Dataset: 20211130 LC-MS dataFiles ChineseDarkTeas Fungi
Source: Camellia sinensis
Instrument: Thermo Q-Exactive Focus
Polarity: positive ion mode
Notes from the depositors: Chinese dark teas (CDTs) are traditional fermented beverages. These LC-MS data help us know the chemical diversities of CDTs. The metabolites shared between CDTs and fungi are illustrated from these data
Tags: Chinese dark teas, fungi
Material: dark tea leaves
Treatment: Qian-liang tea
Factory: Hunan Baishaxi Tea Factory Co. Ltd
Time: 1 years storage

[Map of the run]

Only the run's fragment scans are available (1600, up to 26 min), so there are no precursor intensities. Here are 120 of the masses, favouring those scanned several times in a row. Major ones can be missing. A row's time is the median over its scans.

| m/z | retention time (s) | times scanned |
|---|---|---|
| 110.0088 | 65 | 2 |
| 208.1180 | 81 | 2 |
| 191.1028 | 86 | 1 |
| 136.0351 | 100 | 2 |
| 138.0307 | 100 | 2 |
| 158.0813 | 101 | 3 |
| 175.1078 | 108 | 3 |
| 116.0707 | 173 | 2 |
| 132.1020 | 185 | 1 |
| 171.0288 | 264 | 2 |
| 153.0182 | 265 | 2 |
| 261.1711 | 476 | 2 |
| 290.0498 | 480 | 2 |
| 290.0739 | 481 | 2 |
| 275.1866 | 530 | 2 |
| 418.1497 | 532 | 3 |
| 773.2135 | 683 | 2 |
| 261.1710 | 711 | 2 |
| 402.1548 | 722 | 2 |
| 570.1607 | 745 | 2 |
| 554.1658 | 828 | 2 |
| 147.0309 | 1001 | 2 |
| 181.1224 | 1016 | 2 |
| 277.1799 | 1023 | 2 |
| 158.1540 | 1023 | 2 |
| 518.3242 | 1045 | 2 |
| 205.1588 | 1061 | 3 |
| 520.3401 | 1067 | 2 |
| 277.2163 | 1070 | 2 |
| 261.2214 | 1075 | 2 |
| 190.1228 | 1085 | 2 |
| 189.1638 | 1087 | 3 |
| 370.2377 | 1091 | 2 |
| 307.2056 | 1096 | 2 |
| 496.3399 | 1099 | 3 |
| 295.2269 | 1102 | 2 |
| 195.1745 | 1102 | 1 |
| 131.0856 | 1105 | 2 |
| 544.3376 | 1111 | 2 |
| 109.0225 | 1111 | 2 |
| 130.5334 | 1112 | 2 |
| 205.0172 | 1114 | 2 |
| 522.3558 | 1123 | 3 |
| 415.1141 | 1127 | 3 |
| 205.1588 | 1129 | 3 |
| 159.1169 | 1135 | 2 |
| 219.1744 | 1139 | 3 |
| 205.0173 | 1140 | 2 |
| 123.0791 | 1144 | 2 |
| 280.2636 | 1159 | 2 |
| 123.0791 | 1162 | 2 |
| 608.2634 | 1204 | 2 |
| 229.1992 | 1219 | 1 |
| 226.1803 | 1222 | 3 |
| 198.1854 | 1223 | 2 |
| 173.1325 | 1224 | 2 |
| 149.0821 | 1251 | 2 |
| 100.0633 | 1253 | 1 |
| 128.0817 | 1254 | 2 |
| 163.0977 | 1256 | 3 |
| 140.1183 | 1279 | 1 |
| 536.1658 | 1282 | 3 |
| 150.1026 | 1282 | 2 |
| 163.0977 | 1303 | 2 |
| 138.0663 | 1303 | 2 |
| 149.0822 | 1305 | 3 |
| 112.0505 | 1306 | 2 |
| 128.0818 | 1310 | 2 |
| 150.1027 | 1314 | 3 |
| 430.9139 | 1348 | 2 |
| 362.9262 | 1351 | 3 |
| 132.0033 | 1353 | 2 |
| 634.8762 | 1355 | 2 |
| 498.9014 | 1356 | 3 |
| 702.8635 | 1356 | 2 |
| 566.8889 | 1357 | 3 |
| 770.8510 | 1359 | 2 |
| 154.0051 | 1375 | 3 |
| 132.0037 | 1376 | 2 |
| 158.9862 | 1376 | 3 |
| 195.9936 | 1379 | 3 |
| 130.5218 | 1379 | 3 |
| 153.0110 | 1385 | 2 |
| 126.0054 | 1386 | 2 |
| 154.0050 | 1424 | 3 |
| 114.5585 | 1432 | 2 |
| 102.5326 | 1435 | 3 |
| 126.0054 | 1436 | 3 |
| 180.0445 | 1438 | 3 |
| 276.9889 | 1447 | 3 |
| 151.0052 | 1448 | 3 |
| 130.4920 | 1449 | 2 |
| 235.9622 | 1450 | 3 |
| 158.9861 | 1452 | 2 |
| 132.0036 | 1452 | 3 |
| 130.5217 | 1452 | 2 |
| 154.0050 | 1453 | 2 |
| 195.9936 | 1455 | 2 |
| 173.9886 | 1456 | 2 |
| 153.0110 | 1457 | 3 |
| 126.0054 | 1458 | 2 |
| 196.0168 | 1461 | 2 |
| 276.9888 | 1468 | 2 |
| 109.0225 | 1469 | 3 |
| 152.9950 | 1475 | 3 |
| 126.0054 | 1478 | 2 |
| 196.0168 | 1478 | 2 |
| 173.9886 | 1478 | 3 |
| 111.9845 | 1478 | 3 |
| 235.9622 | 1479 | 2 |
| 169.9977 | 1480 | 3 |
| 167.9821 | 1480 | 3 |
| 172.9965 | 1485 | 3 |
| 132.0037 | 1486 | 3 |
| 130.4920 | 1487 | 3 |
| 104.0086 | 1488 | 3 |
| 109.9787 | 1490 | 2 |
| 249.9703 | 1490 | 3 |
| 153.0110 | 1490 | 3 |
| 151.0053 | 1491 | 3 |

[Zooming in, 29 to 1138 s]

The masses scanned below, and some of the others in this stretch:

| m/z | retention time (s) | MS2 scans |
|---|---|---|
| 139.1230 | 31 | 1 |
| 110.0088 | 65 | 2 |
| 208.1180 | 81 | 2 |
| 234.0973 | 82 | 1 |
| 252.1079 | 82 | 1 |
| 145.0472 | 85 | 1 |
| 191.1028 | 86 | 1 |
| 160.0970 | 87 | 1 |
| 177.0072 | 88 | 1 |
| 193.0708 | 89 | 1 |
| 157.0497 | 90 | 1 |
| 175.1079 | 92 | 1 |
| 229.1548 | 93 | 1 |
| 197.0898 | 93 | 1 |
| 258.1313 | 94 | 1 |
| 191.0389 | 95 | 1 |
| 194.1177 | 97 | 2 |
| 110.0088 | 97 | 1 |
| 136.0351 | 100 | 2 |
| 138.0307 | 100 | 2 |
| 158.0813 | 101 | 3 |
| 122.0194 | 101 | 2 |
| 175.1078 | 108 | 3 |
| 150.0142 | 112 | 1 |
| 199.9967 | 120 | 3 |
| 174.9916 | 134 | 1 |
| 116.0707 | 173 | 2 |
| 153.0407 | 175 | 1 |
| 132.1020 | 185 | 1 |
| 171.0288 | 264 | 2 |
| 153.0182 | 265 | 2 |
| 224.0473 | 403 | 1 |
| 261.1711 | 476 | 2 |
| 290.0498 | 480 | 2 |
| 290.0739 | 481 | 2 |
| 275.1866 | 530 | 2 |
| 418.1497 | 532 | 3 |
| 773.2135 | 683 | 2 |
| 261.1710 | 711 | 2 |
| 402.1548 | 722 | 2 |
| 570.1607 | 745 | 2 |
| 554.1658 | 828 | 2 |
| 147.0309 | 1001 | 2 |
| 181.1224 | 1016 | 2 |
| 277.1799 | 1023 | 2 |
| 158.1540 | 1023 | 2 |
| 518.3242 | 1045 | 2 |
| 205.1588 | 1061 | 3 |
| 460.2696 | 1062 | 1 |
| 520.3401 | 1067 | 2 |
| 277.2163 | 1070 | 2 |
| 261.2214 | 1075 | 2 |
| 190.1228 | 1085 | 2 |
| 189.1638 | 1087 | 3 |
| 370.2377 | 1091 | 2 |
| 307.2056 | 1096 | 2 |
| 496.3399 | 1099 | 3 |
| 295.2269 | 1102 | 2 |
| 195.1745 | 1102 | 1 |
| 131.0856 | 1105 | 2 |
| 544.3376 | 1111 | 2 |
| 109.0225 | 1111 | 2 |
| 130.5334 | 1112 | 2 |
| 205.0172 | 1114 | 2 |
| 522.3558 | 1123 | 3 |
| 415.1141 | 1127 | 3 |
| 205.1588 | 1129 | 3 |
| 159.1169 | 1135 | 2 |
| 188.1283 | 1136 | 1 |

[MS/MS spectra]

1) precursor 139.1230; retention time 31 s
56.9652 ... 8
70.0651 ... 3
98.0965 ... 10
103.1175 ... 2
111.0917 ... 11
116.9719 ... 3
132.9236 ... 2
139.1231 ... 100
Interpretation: Composition C8H15N2+; not identified further.
Peak formulas, by exact mass:
139.1231: precursor
111.0917: C6H11N2+ (C2H4 lost)
98.0965: C6H12N+ (C2H3N lost)
70.0651: C4H8N+ (C4H7N lost)

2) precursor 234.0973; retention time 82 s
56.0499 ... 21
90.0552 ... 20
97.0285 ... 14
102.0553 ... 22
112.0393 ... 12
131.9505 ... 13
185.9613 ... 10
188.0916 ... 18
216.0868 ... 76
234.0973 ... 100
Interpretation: Composition C9H16NO6+; not identified further.
Peak formulas, by exact mass:
234.0973: precursor
216.0868: C9H14NO5+ (H2O lost)
188.0916: C8H14NO4+ (CH2O2 lost)
112.0393: C5H6NO2+ (C4H10O4 lost)
102.0553: C4H8NO2+ (C5H8O4 lost)
97.0285: C5H5O2+ (C4H11NO4 lost)
90.0552: C3H8NO2+ (C6H8O4 lost)
56.0499: C3H6N+ (C6H10O6 lost)

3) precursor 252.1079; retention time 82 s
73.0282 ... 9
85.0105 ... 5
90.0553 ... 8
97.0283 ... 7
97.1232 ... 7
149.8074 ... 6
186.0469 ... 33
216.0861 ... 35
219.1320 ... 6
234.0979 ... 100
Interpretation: C9H18NO7+; most likely C9H17NO7 as [M+H]+. No structure assigned.
Ranked candidates for C9H17NO7 [M+H]+:
CC(NC(C=O)C(O)C(O)C(O)CO)C(=O)O, p=18%
CC(OC(C(N)C=O)C(O)C(O)CO)C(=O)O, p=12%
N-(1-deoxy-fructopyranos-1-yl)-alanine betaine, CC(NCC1(O)OCC(O)C(O)C1O)C(=O)O, p=11%
N-(1-Deoxy-1-fructosyl)alanine, CC(NCC1(O)OC(CO)C(O)C1O)C(=O)O, p=4%
other, p=55%
Peak formulas, by exact mass:
234.0979: C9H16NO6+ (H2O lost)
216.0861: C9H14NO5+ (2 H2O lost)
97.0283: C5H5O2+
90.0553: C3H8NO2+ (C6H10O5 lost)
73.0282: C3H5O2+ (C6H13NO5 lost)

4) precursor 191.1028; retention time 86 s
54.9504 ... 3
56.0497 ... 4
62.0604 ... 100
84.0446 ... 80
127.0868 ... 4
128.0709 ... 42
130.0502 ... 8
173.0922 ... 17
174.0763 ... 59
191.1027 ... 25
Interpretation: [M+H]+ of C7H14N2O4; best candidate, uncertain: n5-(2-hydroxyethyl)-l-glutamine, NC(CCC(=O)NCCO)C(=O)O.
Ranked candidates for C7H14N2O4 [M+H]+:
n5-(2-hydroxyethyl)-l-glutamine, NC(CCC(=O)NCCO)C(=O)O, p=65%
2-amino-5-(2-aminoethoxy)-5-oxopentanoic acid, NCCOC(=O)CCC(N)C(=O)O, p=12%
other, p=23%
Peak formulas, by exact mass:
191.1027: precursor
174.0763: C7H12NO4+ (NH3 lost)
173.0922: C7H13N2O3+ (H2O lost)
130.0502: C5H8NO3+ (C2H7NO lost)
128.0709: C6H10NO2+ (CH5NO2 lost)
127.0868: C6H11N2O+ (CH2O2 + H2O lost)
84.0446: C4H6NO+ (C3H9NO3 lost)
62.0604: C2H8NO+ (C5H7NO3 lost)
56.0497: C3H6N+ (C4H9NO4 lost)

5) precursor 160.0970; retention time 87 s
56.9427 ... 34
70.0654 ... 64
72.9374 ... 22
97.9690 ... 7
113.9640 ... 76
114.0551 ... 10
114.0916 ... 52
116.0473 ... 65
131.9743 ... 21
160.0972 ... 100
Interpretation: C7H14NO3+; most likely C7H13NO3 as [M+H]+. No structure assigned.
Ranked candidates for C7H13NO3 [M+H]+:
Medicanine, O=C(O)C1CCN1CCCO, p=42%
1-(2-hydroxyethyl)pyrrolidine-2-carboxylic acid, O=C(O)C1CCCN1CCO, p=6%
1-(1-hydroxyethyl)pyrrolidine-2-carboxylic acid, CC(O)N1CCCC1C(=O)O, p=5%
other, p=47%
Peak formulas, by exact mass:
160.0972: precursor
114.0916: C6H12NO+ (CH2O2 lost)
114.0551: C5H8NO2+ (C2H6O lost)
70.0654: C4H8N+ (C3H6O3 lost)

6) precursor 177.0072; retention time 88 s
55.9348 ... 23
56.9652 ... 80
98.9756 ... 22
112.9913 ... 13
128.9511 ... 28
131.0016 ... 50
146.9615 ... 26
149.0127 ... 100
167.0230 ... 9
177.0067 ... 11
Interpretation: Likely inorganic or metal-containing ion.

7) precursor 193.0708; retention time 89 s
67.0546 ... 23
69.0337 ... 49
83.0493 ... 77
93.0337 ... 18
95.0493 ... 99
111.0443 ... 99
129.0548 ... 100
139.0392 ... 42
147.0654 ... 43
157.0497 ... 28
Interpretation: [M+H]+, C7H12O6, O=C(O)C1(O)CC(O)C(O)C(O)C1, Quinic acid [level 2].
Peak formulas, by exact mass:
157.0497: C7H9O4+ (2 H2O lost)
147.0654: C6H11O4+ (CH2O2 lost)
139.0392: C7H7O3+ (3 H2O lost)
129.0548: C6H9O3+ (CH2O2 + H2O lost)
111.0443: C6H7O2+
95.0493: C6H7O+
93.0337: C6H5O+
83.0493: C5H7O+ (C2H6O5 lost)
69.0337: C4H5O+ (C3H8O5 lost)
67.0546: C5H7+ (C2H6O6 lost)

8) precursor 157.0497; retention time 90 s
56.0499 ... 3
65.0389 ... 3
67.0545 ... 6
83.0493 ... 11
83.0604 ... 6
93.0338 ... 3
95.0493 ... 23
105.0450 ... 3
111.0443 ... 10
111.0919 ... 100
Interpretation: Appears at about the same time as scan 7, and the two masses fit one molecule, C7H12O6, as [M+H]+ there and [M+H-2H2O]+ here. The ion is then C7H9O4+.

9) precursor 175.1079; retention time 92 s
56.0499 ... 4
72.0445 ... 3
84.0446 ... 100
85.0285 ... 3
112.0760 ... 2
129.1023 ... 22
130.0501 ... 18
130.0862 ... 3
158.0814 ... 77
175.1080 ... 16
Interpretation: C7H14N2O3, seen as [M+H]+. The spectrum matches Theanine, CCN=C(O)CCC(N)C(=O)O (MSI level 2). Alternative with the same formula: N-Alpha-Acetyl-Ornithine (CC(=O)NC(CCCN)C(=O)O).
Peak formulas, by exact mass:
175.1080: precursor
158.0814: C7H12NO3+ (NH3 lost)
130.0862: C6H12NO2+ (CH3NO lost)
130.0501: C5H8NO3+ (C2H7N lost)
129.1023: C6H13N2O+ (CH2O2 lost)
112.0760: C6H10NO+ (CH5NO2 lost)
85.0285: C4H5O2+ (C3H10N2O lost)
84.0446: C4H6NO+ (C3H9NO2 lost)
72.0445: C3H6NO+ (C4H9NO2 lost)
56.0499: C3H6N+ (C4H9NO3 lost)

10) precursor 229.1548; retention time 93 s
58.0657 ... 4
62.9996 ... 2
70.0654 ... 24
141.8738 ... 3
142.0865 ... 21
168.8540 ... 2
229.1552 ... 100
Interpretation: Tentatively Tmap, CC(C(=O)N1CCCC1C(=O)[O-])[N+](C)(C)C or a related isomer (C11H21N2O3, [M]+).
Ranked candidates for C11H20N2O3 [M]+:
Tmap, CC(C(=O)N1CCCC1C(=O)[O-])[N+](C)(C)C, p=43%
other, p=57%
Peak formulas, by exact mass:
229.1552: precursor
142.0865: C7H12NO2+ (C4H9NO lost)
70.0654: C4H8N+ (C7H13NO3 lost)
58.0657: C3H8N+ (C8H13NO3 lost)

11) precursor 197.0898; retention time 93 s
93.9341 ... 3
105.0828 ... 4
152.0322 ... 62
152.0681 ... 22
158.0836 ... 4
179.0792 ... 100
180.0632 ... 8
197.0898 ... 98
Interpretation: Elutes with scan 9, and together they fit one molecule, C7H14N2O3, as [M+H]+ there and [M+Na]+ here. Likely Theanine, CCNC(=O)CCC(N)C(=O)O or a close isomer (C7H14N2O3, [M+Na]+).
Ranked candidates for C7H14N2O3 [M+Na]+:
Theanine, CCNC(=O)CCC(N)C(=O)O, p=45%
other, p=55%
Peak formulas, by exact mass:
197.0898: precursor
180.0632: C7H11NNaO3+ (NH3 lost)
179.0792: C7H12N2NaO2+ (H2O lost)
152.0681: C6H11NNaO2+ (CH3NO lost)
152.0322: C5H7NNaO3+ (C2H7N lost)

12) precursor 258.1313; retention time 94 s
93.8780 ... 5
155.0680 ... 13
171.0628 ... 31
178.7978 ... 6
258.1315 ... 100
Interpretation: Tentative composition C10H21NNaO5+.
Peak formulas, by exact mass:
258.1315: precursor
171.0628: C6H12NaO4+ (C4H9NO lost)
155.0680: C6H12NaO3+ (C4H9NO2 lost)

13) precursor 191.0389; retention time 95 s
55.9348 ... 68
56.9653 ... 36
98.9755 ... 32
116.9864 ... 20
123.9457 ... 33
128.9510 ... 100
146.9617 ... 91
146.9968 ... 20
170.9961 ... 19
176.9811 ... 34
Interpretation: Likely inorganic or metal-containing ion.

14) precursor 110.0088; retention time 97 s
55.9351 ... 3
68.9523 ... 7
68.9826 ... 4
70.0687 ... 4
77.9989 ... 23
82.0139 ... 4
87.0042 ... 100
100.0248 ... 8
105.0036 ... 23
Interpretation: Reads as magnesium adduct ion (MgC3H4NO2+).

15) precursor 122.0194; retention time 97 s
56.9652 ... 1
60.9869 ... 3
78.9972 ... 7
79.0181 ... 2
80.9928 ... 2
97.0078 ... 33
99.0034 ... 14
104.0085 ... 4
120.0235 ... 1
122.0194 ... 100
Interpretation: Neutral losses: H2O to 104.0085.

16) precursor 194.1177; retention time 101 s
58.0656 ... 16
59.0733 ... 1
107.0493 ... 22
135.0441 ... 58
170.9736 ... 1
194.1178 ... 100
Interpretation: Tentatively (4-carboxyphenyl)methyl-trimethylazanium, C[N+](C)(C)Cc1ccc(C(=O)O)cc1 or a related isomer (C11H16NO2, [M]+).
Ranked candidates for C11H16NO2 [M]+:
(4-carboxyphenyl)methyl-trimethylazanium, C[N+](C)(C)Cc1ccc(C(=O)O)cc1, p=35%
(3-carboxyphenyl)methyl-trimethylazanium, C[N+](C)(C)Cc1cccc(C(=O)O)c1, p=6%
other, p=59%
Peak formulas, by exact mass:
194.1178: precursor
135.0441: C8H7O2+ (C3H9N lost)
107.0493: C7H7O+ (C4H9NO lost)
58.0656: C3H8N+ (C8H8O2 lost)

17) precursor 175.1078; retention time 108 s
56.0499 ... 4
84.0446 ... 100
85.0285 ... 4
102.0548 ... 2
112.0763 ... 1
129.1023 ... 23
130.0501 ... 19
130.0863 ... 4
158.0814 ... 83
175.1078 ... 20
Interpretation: [M+H]+ of C7H14N2O3, probably Theanine, CCNC(=O)CCC(N)C(=O)O.
Ranked candidates for C7H14N2O3 [M+H]+:
Theanine, CCNC(=O)CCC(N)C(=O)O, p=88%
other, p=12%
Peak formulas, by exact mass:
175.1078: precursor
158.0814: C7H12NO3+ (NH3 lost)
130.0501: C5H8NO3+ (C2H7N lost)
129.1023: C6H13N2O+ (CH2O2 lost)
84.0446: C4H6NO+ (C3H9NO2 lost)
56.0499: C3H6N+ (C4H9NO3 lost)

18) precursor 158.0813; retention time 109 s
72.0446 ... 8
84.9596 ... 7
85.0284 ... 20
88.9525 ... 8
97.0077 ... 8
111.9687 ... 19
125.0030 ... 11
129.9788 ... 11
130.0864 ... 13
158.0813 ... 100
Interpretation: Composition C7H12NO3+; not identified further. Another ion of the same compound would help confirm this.

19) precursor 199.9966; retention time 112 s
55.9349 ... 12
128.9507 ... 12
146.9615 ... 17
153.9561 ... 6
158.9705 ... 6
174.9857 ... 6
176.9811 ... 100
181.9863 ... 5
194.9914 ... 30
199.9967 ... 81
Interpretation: Likely inorganic or metal-containing ion.

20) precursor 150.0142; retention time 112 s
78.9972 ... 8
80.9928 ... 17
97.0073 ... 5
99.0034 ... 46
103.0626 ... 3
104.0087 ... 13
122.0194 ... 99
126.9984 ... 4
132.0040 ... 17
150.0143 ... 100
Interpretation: Neutral losses: H2O to 132.0040, CO to 122.0194, CH2O2 to 104.0087.

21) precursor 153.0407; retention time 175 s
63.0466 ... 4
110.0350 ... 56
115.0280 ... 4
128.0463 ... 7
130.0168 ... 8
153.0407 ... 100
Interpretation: C5H5N4O2+; most likely C5H4N4O2 as [M+H]+. No structure assigned.
Ranked candidates for C5H4N4O2 [M+H]+:
Oxypurinol, O=c1nc2[nH][nH]cc-2c(=O)[nH]1, p=32%
other, p=68%
Peak formulas, by exact mass:
153.0407: precursor
110.0350: C4H4N3O+ (HNCO lost)

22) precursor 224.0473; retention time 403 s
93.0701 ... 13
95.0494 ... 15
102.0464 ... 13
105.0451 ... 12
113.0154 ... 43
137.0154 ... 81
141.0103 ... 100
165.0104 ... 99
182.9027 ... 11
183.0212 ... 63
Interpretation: Tentative composition C11H11ClNO2+.
Peak formulas, by exact mass:
183.0212: C9H8ClO2+ (C2H3N lost)
165.0104: C9H6ClO+ (C2H5NO lost)
141.0103: C7H6ClO+ (C4H5NO lost)
137.0154: C8H6Cl+ (C3H5NO2 lost)
113.0154: C6H6Cl+ (C5H5NO2 lost)
102.0464: C8H6+•
95.0494: C6H7O+ (C5H4ClNO lost)
93.0701: C7H9+ (C4H2ClNO2 lost)

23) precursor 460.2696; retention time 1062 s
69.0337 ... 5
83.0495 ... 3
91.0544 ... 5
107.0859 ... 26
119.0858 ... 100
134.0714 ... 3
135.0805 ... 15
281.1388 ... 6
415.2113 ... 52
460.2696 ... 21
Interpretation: Level 4: C26H38NO6+.
Peak formulas, by exact mass:
460.2696: precursor
415.2113: C24H31O6+ (C2H7N lost)
281.1388: C15H21O5+ (C11H17NO lost)
135.0805: C9H11O+
119.0858: C9H11+
107.0859: C8H11+
91.0544: C7H7+
69.0337: C4H5O+

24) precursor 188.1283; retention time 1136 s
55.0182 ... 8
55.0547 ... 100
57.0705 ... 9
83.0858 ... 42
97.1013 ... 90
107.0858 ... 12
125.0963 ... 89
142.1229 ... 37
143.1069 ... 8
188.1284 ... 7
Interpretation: C9H18NO3+; most likely C9H17NO3 as [M+H]+. No structure assigned.
Peak formulas, by exact mass:
188.1284: precursor
143.1069: C8H15O2+ (CH3NO lost)
142.1229: C8H16NO+ (CH2O2 lost)
125.0963: C8H13O+ (CH5NO2 lost)
107.0858: C8H11+
97.1013: C7H13+ (C2H5NO3 lost)
83.0858: C6H11+ (C3H7NO3 lost)
57.0705: C4H9+ (C5H9NO3 lost)
55.0547: C4H7+ (C5H11NO3 lost)
55.0182: C3H3O+ (C6H15NO2 lost)

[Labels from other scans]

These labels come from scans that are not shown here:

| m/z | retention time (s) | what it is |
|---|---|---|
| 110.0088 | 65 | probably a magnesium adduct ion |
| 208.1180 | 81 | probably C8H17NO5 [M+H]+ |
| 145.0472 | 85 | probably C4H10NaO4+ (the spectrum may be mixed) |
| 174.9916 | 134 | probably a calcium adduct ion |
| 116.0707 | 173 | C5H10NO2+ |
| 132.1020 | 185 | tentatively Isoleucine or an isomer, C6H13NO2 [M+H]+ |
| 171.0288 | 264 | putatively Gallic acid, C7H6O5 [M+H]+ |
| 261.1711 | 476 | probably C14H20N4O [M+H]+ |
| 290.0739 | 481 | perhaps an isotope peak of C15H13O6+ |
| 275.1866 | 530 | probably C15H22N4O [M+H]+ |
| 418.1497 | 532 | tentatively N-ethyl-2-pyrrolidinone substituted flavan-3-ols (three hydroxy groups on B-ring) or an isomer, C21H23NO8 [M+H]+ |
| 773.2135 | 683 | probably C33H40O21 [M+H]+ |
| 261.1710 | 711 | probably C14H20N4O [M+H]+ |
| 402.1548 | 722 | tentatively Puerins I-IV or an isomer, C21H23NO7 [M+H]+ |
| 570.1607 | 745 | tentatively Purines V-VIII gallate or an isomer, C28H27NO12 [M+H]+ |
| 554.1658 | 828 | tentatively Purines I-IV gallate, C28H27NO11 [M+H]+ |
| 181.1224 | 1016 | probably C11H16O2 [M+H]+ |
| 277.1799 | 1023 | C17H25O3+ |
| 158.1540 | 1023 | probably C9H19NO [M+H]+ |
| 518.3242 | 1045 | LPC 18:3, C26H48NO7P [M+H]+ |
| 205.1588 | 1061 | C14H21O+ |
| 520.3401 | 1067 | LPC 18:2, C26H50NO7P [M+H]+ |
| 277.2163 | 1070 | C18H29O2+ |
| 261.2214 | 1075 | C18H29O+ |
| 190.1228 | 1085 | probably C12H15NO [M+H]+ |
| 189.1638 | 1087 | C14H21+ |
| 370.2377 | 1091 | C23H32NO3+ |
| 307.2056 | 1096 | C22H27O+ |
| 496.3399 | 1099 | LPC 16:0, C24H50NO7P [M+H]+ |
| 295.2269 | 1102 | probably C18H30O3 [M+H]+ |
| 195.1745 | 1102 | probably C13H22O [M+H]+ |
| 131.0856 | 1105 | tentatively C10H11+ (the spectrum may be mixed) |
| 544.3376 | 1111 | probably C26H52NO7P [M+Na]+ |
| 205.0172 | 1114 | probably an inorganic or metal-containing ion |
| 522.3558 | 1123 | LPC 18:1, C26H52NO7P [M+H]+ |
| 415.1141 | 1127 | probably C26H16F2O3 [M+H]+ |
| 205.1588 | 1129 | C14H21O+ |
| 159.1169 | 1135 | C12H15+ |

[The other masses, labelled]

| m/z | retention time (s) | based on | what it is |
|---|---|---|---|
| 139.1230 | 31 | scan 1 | C8H15N2+ |
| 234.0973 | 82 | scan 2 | C9H16NO6+ |
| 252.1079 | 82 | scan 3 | probably C9H17NO7 [M+H]+ |
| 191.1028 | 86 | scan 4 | tentatively n5-(2-hydroxyethyl)-l-glutamine, C7H14N2O4 [M+H]+ |
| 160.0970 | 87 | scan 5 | probably C7H13NO3 [M+H]+ |
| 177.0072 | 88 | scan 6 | probably an inorganic or metal-containing ion |
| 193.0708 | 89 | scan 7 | putatively Quinic acid, C7H12O6 [M+H]+ |
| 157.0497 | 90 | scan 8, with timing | probably [M+H-2H2O]+ of the molecule that gives 193.0708 (putatively Quinic acid) |
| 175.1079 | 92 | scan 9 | putatively Theanine or an isomer, C7H14N2O3 [M+H]+ |
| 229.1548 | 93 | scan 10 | tentatively Tmap or an isomer, C11H21N2O3 [M]+ |
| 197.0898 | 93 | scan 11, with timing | probably [M+Na]+ of the molecule that gives 175.1079 (putatively Theanine or an isomer) |
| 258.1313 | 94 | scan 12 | tentatively C10H21NNaO5+ |
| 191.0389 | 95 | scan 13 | probably an inorganic or metal-containing ion |
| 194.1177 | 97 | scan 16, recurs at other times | tentatively (4-carboxyphenyl)methyl-trimethylazanium or an isomer, C11H16NO2 [M]+, usually a lab contaminant (perhaps background, or a peak's tail) |
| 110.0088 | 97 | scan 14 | probably a magnesium adduct ion |
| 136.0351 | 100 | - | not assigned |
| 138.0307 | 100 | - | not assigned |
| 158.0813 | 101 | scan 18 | probably C7H12NO3+ |
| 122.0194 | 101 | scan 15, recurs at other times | not assigned (perhaps background, or a peak's tail) |
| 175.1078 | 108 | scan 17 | likely Theanine, C7H14N2O3 [M+H]+ |
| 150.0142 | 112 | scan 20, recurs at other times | not assigned (perhaps background, or a peak's tail) |
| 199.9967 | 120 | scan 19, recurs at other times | probably an inorganic or metal-containing ion (perhaps background, or a peak's tail) |
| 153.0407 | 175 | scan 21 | probably C5H4N4O2 [M+H]+ |
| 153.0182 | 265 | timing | probably [M+H-H2O]+ of the molecule that gives 171.0288 (putatively Gallic acid) |
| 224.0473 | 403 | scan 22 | tentatively C11H11ClNO2+ |
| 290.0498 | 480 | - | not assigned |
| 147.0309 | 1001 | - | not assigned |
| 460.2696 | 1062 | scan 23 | C26H38NO6+ |
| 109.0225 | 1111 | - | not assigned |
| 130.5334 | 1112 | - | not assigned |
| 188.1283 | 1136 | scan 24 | probably C9H17NO3 [M+H]+ |

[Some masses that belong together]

- At 89 s, 2 masses probably come from one molecule, putatively Quinic acid (C7H12O6): 193.0708 [M+H]+ and 157.0497 [M+H-2H2O]+.
- At 92 s, 2 masses probably come from one molecule, putatively Theanine or an isomer (C7H14N2O3): 175.1079 [M+H]+ and 197.0898 [M+Na]+.
- At 264 s, 2 masses probably come from one molecule, putatively Gallic acid (C7H6O5): 171.0288 [M+H]+ and 153.0182 [M+H-H2O]+.